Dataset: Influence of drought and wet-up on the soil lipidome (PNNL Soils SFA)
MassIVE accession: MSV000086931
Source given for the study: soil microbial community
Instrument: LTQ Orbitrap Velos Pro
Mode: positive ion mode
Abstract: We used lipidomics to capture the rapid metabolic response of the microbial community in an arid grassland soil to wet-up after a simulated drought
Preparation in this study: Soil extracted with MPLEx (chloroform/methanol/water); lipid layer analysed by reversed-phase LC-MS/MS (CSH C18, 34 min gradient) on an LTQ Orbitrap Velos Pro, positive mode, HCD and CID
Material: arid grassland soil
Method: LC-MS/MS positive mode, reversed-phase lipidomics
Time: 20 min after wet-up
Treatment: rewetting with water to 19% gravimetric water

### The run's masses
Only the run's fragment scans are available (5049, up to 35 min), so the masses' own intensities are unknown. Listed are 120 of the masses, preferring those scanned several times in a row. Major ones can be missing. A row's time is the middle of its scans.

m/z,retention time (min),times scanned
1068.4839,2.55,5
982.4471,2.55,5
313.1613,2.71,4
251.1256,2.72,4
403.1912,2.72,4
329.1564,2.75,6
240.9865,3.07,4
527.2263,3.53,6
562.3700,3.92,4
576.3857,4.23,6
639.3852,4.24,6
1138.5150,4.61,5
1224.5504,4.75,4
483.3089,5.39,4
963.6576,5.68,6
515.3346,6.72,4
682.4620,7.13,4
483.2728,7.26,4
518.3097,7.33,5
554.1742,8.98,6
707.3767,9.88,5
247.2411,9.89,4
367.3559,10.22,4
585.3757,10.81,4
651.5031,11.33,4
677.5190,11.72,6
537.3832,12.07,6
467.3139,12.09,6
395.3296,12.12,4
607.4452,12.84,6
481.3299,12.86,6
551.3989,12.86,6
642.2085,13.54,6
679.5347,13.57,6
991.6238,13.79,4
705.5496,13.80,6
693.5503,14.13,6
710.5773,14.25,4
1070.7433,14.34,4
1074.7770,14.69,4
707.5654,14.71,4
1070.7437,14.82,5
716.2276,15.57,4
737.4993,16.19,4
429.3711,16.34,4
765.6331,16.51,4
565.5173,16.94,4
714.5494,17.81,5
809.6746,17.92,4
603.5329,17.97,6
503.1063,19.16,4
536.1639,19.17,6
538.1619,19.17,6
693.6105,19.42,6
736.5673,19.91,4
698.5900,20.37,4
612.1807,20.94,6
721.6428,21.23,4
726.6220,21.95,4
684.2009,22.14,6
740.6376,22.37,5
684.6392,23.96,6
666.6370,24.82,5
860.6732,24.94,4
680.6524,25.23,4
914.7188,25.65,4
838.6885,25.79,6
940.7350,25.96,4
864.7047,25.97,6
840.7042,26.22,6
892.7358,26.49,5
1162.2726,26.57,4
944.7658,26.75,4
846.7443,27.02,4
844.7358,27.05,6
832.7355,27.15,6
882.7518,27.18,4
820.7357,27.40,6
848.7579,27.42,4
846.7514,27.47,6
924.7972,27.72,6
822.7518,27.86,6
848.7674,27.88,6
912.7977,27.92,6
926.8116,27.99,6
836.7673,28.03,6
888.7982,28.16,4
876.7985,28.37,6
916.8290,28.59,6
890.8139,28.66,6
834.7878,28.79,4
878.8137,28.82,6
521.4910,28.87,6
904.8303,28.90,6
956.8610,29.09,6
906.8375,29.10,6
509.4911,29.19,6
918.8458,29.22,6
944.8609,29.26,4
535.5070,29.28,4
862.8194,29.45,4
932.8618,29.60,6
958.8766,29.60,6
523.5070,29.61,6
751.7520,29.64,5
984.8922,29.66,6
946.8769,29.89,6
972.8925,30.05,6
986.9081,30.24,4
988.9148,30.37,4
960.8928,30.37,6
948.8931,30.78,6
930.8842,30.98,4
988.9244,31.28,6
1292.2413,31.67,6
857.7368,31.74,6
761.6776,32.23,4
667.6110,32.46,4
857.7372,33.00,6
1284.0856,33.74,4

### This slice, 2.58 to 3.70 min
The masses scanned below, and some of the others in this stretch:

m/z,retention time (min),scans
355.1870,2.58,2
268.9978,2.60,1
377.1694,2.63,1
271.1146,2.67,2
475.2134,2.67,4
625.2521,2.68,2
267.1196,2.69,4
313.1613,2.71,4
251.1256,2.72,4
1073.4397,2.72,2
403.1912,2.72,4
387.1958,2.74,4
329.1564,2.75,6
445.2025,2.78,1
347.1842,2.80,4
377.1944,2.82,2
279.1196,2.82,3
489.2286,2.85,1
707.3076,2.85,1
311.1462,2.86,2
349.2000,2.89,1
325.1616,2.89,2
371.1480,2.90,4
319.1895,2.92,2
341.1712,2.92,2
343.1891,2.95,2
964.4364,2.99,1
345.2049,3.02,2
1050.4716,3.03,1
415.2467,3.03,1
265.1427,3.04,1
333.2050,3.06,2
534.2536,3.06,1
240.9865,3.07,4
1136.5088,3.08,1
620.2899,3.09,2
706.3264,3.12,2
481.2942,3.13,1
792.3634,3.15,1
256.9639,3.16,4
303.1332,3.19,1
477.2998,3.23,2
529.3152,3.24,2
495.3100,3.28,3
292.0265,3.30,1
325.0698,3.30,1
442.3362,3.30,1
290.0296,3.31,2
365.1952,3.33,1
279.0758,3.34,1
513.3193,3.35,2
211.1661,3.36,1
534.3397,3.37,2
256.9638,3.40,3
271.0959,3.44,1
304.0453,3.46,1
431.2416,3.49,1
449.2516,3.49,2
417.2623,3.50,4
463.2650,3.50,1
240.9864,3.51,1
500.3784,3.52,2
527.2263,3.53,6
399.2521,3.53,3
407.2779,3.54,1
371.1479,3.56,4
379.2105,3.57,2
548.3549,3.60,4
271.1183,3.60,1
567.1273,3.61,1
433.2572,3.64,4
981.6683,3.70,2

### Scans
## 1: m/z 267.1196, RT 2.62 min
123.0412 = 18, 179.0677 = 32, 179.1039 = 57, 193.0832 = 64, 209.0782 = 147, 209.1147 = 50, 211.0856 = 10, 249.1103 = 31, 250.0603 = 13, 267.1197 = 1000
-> Tentative composition C12H20NaO5+. Confidence 0.72.
Peak assignments:
  123.0412 C5H8NaO2+
  179.0677 C8H12NaO3+ (C4H8O2 lost)
  179.1039 C9H16NaO2+ (C3H4O3 lost)
  193.0832 C9H14NaO3+ (C3H6O2 lost)
  209.0782 C9H14NaO4+ (C3H6O lost)
  209.1147 C10H18NaO3+ (C2H2O2 lost)
  267.1197 C12H20NaO5+ (precursor)

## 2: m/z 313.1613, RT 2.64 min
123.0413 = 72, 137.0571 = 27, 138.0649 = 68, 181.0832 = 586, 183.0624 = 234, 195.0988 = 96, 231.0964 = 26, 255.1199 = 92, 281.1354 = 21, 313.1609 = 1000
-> Ion C14H26NaO6+, likely [M+Na]+ of C14H26O6; structure open. Confidence 0.88.
Peak assignments:
  123.0413 C5H8NaO2+
  137.0571 C6H10NaO2+
  181.0832 C8H14NaO3+
  183.0624 C7H12NaO4+
  195.0988 C9H16NaO3+
  255.1199 C11H20NaO5+ (C3H6O lost)
  313.1609 C14H26NaO6+ (precursor)

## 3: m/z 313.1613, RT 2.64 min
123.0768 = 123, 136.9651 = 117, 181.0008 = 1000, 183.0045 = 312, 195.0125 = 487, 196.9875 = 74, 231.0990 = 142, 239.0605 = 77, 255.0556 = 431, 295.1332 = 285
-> Tentative composition C14H26NaO6+. This scan alone may not settle the call. Much of the strong signal is not assigned to this ion.

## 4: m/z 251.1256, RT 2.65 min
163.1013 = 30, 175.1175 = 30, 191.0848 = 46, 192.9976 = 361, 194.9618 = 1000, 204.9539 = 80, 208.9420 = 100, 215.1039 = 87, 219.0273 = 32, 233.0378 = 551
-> Tentative composition C14H19O4+. This scan alone may not settle the call. Much of the strong signal is not assigned to this ion.

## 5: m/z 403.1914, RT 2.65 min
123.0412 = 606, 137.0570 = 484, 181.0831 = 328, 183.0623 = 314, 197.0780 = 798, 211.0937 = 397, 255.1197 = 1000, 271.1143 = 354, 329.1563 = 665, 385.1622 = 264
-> Ion C17H32NaO9+, likely [M+Na]+ of C17H32O9; structure open. Confidence 0.78.
Peak assignments:
  123.0412 C5H8NaO2+
  137.0570 C6H10NaO2+
  181.0831 C8H14NaO3+
  183.0623 C7H12NaO4+
  197.0780 C8H14NaO4+
  211.0937 C9H16NaO4+
  255.1197 C11H20NaO5+
  271.1143 C11H20NaO6+
  329.1563 C14H26NaO7+ (C3H6O2 lost)

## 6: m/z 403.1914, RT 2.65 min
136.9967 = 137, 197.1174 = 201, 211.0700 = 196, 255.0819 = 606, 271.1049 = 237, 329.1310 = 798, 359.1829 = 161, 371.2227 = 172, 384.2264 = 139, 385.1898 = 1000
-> Tentative composition C17H32NaO9+. This scan alone may not settle the call. Much of the strong signal is not assigned to this ion.

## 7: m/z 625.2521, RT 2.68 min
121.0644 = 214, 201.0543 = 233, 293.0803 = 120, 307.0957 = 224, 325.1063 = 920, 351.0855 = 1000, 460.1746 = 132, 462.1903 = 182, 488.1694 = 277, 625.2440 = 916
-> By mass alone: 121.0644 C8H9O+. Formula candidates: C36H37N2O8+, score 0.19. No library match.

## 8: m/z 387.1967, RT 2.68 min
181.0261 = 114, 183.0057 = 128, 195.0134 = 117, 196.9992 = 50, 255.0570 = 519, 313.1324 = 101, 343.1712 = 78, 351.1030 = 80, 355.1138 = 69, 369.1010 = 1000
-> Tentative composition C17H32NaO8+. This scan alone may not settle the call. Much of the strong signal is not assigned to this ion.

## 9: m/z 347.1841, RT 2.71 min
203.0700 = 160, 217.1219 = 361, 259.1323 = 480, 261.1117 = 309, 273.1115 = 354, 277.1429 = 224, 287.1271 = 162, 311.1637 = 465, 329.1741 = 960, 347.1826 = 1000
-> The ion is C20H27O5+. Confidence 0.99.
Peak assignments:
  203.0700 C12H11O3+
  217.1219 C14H17O2+
  259.1323 C16H19O3+ (C4H8O2 lost)
  261.1117 C15H17O4+ (C5H10O lost)
  273.1115 C16H17O4+ (C4H10O lost)
  277.1429 C16H21O4+ (C4H6O lost)
  287.1271 C17H19O4+ (C3H8O lost)
  311.1637 C20H23O3+ (2 H2O lost)
  329.1741 C20H25O4+ (H2O lost)
  347.1826 C20H27O5+ (precursor)

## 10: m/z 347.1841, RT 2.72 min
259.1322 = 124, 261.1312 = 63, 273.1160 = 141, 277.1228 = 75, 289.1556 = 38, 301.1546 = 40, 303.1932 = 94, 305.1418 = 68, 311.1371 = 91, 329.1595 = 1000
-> Tentative composition C20H27O5+. Much of the strong signal is not assigned to this ion.

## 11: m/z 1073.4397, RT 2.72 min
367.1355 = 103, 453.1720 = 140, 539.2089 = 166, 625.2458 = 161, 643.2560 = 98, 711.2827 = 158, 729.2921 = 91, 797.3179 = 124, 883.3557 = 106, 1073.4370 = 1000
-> Ion C48H74NaO25+, likely [M+Na]+ of C48H74O25; structure open. Confidence 0.86.
Peak assignments:
  367.1355 C16H24NaO8+
  1073.4370 C48H74NaO25+ (precursor)
Structure candidates for C48H74O25 [M+Na]+, most likely first:
  0.15 CC(O)CC(=O)OC(C)CC(=O)OC(C)CC(=O)OC(C)CC(=O)OC(C)CC(=O)OC(C)CC(=O)OC(C)CC(=O)OC(C)CC(=O)OC(C)CC(=O)OC(C)CC(=O)OC(C)CC(=O)OC(C)CC(=O)O (in silico)
  0.85 not listed

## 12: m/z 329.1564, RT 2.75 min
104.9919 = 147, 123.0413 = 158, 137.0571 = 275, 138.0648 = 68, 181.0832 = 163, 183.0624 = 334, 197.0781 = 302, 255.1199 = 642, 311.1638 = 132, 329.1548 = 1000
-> Tentative composition C14H26NaO7+. Another ion of the same compound would help confirm this. Confidence 0.77.
Peak assignments:
  123.0413 C5H8NaO2+
  137.0571 C6H10NaO2+
  181.0832 C8H14NaO3+
  183.0624 C7H12NaO4+
  197.0781 C8H14NaO4+
  255.1199 C11H20NaO5+ (C3H6O2 lost)
  329.1548 C14H26NaO7+ (precursor)

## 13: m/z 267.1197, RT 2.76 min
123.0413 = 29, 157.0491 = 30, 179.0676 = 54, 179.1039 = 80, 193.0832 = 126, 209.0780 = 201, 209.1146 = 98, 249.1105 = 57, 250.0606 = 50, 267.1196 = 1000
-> Tentative composition C12H20NaO5+. Confidence 0.72.
Peak assignments:
  123.0413 C5H8NaO2+
  157.0491 C7H9O4+
  179.0676 C8H12NaO3+ (C4H8O2 lost)
  179.1039 C9H16NaO2+ (C3H4O3 lost)
  193.0832 C9H14NaO3+ (C3H6O2 lost)
  209.0780 C9H14NaO4+ (C3H6O lost)
  209.1146 C10H18NaO3+ (C2H2O2 lost)
  267.1196 C12H20NaO5+ (precursor)

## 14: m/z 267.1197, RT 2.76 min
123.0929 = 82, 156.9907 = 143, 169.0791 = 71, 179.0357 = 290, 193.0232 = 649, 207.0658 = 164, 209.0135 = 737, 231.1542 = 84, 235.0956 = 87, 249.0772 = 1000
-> Tentative composition C12H20NaO5+. This scan alone may not settle the call. Much of the strong signal is not assigned to this ion.

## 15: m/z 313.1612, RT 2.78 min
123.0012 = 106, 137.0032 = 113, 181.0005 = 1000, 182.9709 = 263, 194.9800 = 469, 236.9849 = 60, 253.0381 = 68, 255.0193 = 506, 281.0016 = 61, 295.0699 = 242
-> Tentative composition C14H26NaO6+. This scan alone may not settle the call. Much of the strong signal is not assigned to this ion.

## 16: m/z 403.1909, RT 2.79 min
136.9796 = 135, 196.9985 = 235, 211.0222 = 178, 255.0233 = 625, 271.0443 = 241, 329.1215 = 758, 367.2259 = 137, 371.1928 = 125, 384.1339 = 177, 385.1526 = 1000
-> Tentative composition C17H32NaO9+. This scan alone may not settle the call. Much of the strong signal is not assigned to this ion.

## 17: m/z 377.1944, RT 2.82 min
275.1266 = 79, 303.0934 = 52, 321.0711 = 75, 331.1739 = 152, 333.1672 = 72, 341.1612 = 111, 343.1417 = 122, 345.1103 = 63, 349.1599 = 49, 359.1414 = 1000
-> The ion is C21H29O6+. This scan alone may not settle the call. Much of the strong signal is not assigned to this ion.

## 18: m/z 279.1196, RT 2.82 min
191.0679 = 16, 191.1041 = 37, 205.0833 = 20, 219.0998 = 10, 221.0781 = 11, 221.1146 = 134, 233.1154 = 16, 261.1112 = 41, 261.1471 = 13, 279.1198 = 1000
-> Ion C13H20NaO5+, likely [M+Na]+ of C13H20O5; structure open. Confidence 0.71.
Peak assignments:
  191.0679 C9H12NaO3+ (C4H8O2 lost)
  191.1041 C10H16NaO2+ (C3H4O3 lost)
  205.0833 C10H14NaO3+ (C3H6O2 lost)
  221.0781 C10H14NaO4+ (C3H6O lost)
  221.1146 C11H18NaO3+ (C2H2O2 lost)
  279.1198 C13H20NaO5+ (precursor)

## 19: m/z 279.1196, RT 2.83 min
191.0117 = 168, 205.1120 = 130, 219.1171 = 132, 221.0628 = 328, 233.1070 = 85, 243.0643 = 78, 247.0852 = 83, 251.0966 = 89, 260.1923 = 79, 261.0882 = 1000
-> Tentative composition C13H20NaO5+. This scan alone may not settle the call. Much of the strong signal is not assigned to this ion.

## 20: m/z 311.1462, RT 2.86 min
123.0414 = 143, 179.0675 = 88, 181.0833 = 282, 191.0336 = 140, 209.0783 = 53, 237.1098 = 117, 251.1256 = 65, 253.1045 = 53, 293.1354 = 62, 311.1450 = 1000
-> Ion C14H24NaO6+, likely [M+Na]+ of C14H24O6; structure open. This scan alone may not settle the call. Confidence 0.77.
Peak assignments:
  123.0414 C5H8NaO2+
  179.0675 C8H12NaO3+
  181.0833 C8H14NaO3+
  209.0783 C9H14NaO4+
  237.1098 C11H18NaO4+ (C3H6O2 lost)
  251.1256 C12H20NaO4+ (C2H4O2 lost)
  253.1045 C11H18NaO5+ (C3H6O lost)
  293.1354 C14H22NaO5+ (H2O lost)
  311.1450 C14H24NaO6+ (precursor)

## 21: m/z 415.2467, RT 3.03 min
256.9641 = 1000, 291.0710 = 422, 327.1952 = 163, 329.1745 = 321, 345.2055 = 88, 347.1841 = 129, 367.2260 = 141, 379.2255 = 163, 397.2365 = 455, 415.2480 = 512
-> Ion C25H35O5+, likely [M+H]+ of C25H34O5; structure open.

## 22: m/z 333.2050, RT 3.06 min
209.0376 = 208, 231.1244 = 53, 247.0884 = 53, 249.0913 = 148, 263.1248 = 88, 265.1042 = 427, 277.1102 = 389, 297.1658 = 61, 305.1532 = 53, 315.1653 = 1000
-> The ion is C20H29O4+. This scan alone may not settle the call. Much of the strong signal is not assigned to this ion.

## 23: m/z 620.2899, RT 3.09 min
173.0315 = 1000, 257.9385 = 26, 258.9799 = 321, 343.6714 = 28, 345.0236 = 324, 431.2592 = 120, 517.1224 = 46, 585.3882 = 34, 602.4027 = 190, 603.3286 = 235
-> Tentative composition C28H46NO14+. This scan alone may not settle the call. Confidence 0.69.
Peak assignments:
  173.0315 C6H7NO5+•
Structure candidates for C28H45NO14 [M+H]+, most likely first:
  0.11 O=C(O)CCCCC(=O)OCCOCCOCCOCCOCCOCCOCCOCCOc1ccc([N+](=O)[O-])cc1
  0.89 not listed

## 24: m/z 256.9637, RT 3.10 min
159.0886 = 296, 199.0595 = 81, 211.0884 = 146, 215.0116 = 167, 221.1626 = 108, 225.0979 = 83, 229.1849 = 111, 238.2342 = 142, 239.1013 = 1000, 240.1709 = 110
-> Reads as inorganic or metal-containing ion. This scan alone may not settle the call. Confidence 0.78.

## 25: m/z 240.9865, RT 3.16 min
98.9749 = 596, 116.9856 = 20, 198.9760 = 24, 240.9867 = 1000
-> Reads as inorganic or metal-containing ion. Confidence 0.80.

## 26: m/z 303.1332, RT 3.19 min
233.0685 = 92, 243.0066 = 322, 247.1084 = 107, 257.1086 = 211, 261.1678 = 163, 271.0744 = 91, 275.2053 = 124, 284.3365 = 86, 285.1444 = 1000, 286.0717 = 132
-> Tentative composition C16H19N2O4+. This scan alone may not settle the call. Much of the strong signal is not assigned to this ion.

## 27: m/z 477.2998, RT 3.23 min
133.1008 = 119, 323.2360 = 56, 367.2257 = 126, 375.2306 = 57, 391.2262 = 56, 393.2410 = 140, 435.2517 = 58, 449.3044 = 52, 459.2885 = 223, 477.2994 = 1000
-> Tentative composition C31H41O4+. May be an in-source fragment. Confidence 0.78.
Peak assignments:
  133.1008 C10H13+
  323.2360 C23H31O+
  367.2257 C24H31O3+
  375.2306 C26H31O2+
  391.2262 C26H31O3+ (C5H10O lost)
  393.2410 C26H33O3+ (C5H8O lost)
  435.2517 C28H35O4+ (C3H6 lost)
  449.3044 C30H41O3+ (CO lost)
  459.2885 C31H39O3+ (H2O lost)
  477.2994 C31H41O4+ (precursor)

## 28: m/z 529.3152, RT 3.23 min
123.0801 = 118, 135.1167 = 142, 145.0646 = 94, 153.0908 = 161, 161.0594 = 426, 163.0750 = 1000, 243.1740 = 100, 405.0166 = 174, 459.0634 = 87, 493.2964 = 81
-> By mass alone: 153.0908 C9H13O2+, 135.1167 C10H15+, 123.0801 C8H11O+. Formula candidates: C31H45O7+, score 0.41. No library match.

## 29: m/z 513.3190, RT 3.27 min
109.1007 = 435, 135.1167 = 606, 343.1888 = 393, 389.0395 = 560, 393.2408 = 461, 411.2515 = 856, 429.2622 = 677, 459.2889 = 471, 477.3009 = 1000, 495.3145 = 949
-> Ion C31H45O6+, likely [M+H]+ of C31H44O6; structure open. Confidence 0.93.
Peak assignments:
  109.1007 C8H13+
  135.1167 C10H15+
  343.1888 C21H27O4+
  393.2408 C26H33O3+
  411.2515 C26H35O4+
  429.2622 C26H37O5+ (C5H8O lost)
  459.2889 C31H39O3+ (3 H2O lost)

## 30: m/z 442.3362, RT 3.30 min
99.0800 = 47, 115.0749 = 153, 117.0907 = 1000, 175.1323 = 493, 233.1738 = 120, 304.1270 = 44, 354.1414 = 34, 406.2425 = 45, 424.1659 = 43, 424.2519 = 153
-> [M+NH4]+ of C21H44O8, probably PPG (7), CC(O)COC(C)COC(C)COC(C)COC(C)COC(C)COC(C)CO. Confidence 0.73. Likely class: Organooxygen compounds.
Peak assignments:
  99.0800 C6H11O+
  115.0749 C6H11O2+
  117.0907 C6H13O2+
  175.1323 C9H19O3+
  233.1738 C12H25O4+
Structure candidates for C21H44O8 [M+NH4]+, most likely first:
  0.73 PPG (7), CC(O)COC(C)COC(C)COC(C)COC(C)COC(C)COC(C)CO
  0.27 not listed

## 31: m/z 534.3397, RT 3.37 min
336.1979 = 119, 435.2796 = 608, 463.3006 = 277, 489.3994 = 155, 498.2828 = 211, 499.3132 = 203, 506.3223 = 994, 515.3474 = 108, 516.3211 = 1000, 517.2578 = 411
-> Tentative composition C26H44N7O5+. This scan alone may not settle the call. Much of the strong signal is not assigned to this ion.

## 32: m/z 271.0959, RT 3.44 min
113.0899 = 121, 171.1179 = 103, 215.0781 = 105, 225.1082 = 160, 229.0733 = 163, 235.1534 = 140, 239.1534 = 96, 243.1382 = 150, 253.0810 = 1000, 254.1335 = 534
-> Tentative composition C16H15O4+. Much of the strong signal is not assigned to this ion.

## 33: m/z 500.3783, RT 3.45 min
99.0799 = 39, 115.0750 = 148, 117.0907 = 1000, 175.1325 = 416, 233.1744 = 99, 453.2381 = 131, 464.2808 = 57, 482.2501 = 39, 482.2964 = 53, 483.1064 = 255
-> [M+NH4]+ of C24H50O9, probably PPG (8), CC(O)COC(C)COC(C)COC(C)COC(C)COC(C)COC(C)COC(C)CO. Confidence 0.86. Likely class: Organooxygen compounds.
Peak assignments:
  115.0750 C6H11O2+
  117.0907 C6H13O2+
  175.1325 C9H19O3+
  233.1744 C12H25O4+
Structure candidates for C24H50O9 [M+NH4]+, most likely first:
  0.86 PPG (8), CC(O)COC(C)COC(C)COC(C)COC(C)COC(C)COC(C)COC(C)CO
  0.14 not listed

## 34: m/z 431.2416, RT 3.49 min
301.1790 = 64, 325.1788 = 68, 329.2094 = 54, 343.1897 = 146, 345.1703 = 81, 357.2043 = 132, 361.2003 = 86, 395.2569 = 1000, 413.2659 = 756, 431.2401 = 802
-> Ion C25H35O6+, likely [M+H]+ of C25H34O6; structure open. Much of the strong signal is not assigned to this ion.

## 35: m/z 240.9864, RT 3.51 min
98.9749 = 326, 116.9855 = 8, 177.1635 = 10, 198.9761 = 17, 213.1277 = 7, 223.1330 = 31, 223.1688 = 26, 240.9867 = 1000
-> Reads as inorganic or metal-containing ion. Confidence 0.80.

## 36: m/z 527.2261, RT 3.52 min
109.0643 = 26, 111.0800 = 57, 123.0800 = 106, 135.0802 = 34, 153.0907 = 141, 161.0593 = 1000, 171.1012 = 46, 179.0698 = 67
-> Formula candidates: C29H35O9+, score 0.88. Under C29H35O9+: peaks explained: 179.0698 C10H11O3+, 171.1012 C9H15O3+, 161.0593 C10H9O2+, 153.0907 C9H13O2+, 123.0800 C8H11O+, 111.0800 C7H11O+. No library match.

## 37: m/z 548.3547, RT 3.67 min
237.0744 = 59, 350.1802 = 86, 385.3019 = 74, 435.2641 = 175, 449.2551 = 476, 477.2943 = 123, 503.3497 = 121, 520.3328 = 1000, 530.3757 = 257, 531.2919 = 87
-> Ion C27H46N7O5+, likely [M+H]+ of C27H45N7O5; structure open. This scan alone may not settle the call. Confidence 0.74.
Peak assignments:
  237.0744 C12H13O5+
  350.1802 C16H24N5O4+
  477.2943 C27H37N6O2+
  520.3328 C26H44N6O5+•

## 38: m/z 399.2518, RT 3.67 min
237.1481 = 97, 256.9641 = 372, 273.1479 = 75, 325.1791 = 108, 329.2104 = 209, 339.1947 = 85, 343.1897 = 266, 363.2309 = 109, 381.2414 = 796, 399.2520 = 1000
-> Ion C25H35O4+, likely [M+H]+ of C25H34O4; structure open. Confidence 0.75.
Peak assignments:
  237.1481 C14H21O3+
  273.1479 C17H21O3+
  325.1791 C21H25O3+ (C4H10O lost)
  329.2104 C21H29O3+ (C4H6O lost)
  339.1947 C22H27O3+ (C3H8O lost)
  343.1897 C21H27O4+ (C4H8 lost)
  363.2309 C25H31O2+ (2 H2O lost)
  381.2414 C25H33O3+ (H2O lost)
  399.2520 C25H35O4+ (precursor)
Structure candidates for C25H34O4 [M+H]+, most likely first:
  0.14 C=C(C)C1CC23C(=O)C(C(=O)C(C)C)=C(O)C(CC=C(C)C)(CC2C1(C)C)C3=O
  0.05 CC(C)=CCC1(CC=C(C)C)C(=O)C(C(=O)C(C)C)=C(O)C2=C1OC(C)(C)C=C2
  0.81 not listed

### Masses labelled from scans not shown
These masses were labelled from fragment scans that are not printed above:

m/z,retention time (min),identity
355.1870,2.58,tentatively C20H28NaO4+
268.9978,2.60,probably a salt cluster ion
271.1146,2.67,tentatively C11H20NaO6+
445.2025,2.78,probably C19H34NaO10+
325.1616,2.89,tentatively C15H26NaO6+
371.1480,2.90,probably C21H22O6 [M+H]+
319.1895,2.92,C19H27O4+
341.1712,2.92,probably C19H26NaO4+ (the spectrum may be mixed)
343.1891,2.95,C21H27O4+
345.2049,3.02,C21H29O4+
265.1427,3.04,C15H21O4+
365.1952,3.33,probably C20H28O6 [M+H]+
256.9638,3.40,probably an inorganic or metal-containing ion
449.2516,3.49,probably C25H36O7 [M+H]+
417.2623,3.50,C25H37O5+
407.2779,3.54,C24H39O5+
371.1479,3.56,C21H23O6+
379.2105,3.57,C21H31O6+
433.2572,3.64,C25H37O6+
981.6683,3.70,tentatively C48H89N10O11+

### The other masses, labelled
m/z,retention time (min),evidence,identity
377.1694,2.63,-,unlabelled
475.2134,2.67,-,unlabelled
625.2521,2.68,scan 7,unlabelled
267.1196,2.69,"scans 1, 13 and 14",tentatively C12H20NaO5+
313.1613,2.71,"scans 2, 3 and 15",probably C14H26O6 [M+Na]+
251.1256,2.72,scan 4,tentatively C14H19O4+ (the spectrum may be mixed)
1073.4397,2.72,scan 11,probably C48H74O25 [M+Na]+
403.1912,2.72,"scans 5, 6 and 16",probably C17H32O9 [M+Na]+
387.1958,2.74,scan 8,tentatively C17H32NaO8+ (the spectrum may be mixed)
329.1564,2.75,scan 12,tentatively C14H26NaO7+
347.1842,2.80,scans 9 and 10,C20H27O5+
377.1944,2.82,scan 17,probably C21H29O6+ (the spectrum may be mixed)
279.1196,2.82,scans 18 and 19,probably C13H20O5 [M+Na]+
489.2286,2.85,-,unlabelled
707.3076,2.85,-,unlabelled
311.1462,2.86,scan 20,probably C14H24O6 [M+Na]+
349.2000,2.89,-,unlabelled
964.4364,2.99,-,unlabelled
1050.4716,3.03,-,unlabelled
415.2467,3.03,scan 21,probably C25H34O5 [M+H]+
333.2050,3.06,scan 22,probably C20H29O4+ (the spectrum may be mixed)
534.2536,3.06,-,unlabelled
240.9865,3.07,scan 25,probably an inorganic or metal-containing ion
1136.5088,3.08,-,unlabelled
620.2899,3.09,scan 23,tentatively C28H46NO14+
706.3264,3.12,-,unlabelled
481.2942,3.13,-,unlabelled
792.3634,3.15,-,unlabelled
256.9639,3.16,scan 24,probably an inorganic or metal-containing ion
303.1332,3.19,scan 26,tentatively C16H19N2O4+ (the spectrum may be mixed)
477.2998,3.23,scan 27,tentatively C31H41O4+
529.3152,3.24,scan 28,unlabelled
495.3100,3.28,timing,probably [M+H-H2O]+ of the molecule that gives 513.3193 (C31H44O6)
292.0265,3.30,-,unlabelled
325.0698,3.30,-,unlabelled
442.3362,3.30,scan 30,"likely PPG (7), C21H44O8 [M+NH4]+, usually a lab contaminant"
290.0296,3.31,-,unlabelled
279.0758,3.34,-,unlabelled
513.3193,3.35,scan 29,probably C31H44O6 [M+H]+
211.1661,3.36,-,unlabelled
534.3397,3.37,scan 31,tentatively C26H44N7O5+ (the spectrum may be mixed)
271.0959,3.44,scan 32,tentatively C16H15O4+ (the spectrum may be mixed)
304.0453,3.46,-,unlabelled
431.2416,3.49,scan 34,probably C25H34O6 [M+H]+ (the spectrum may be mixed)
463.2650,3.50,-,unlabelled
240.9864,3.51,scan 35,probably an inorganic or metal-containing ion
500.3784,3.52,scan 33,"likely PPG (8), C24H50O9 [M+NH4]+, usually a lab contaminant"
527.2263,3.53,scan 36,unlabelled
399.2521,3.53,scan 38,probably C25H34O4 [M+H]+
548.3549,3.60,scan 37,probably C27H45N7O5 [M+H]+
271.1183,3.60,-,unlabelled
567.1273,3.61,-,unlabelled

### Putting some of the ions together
- At 3.35 min, 2 masses probably come from one molecule, C31H44O6: 513.3193 [M+H]+ and 495.3100 [M+H-H2O]+.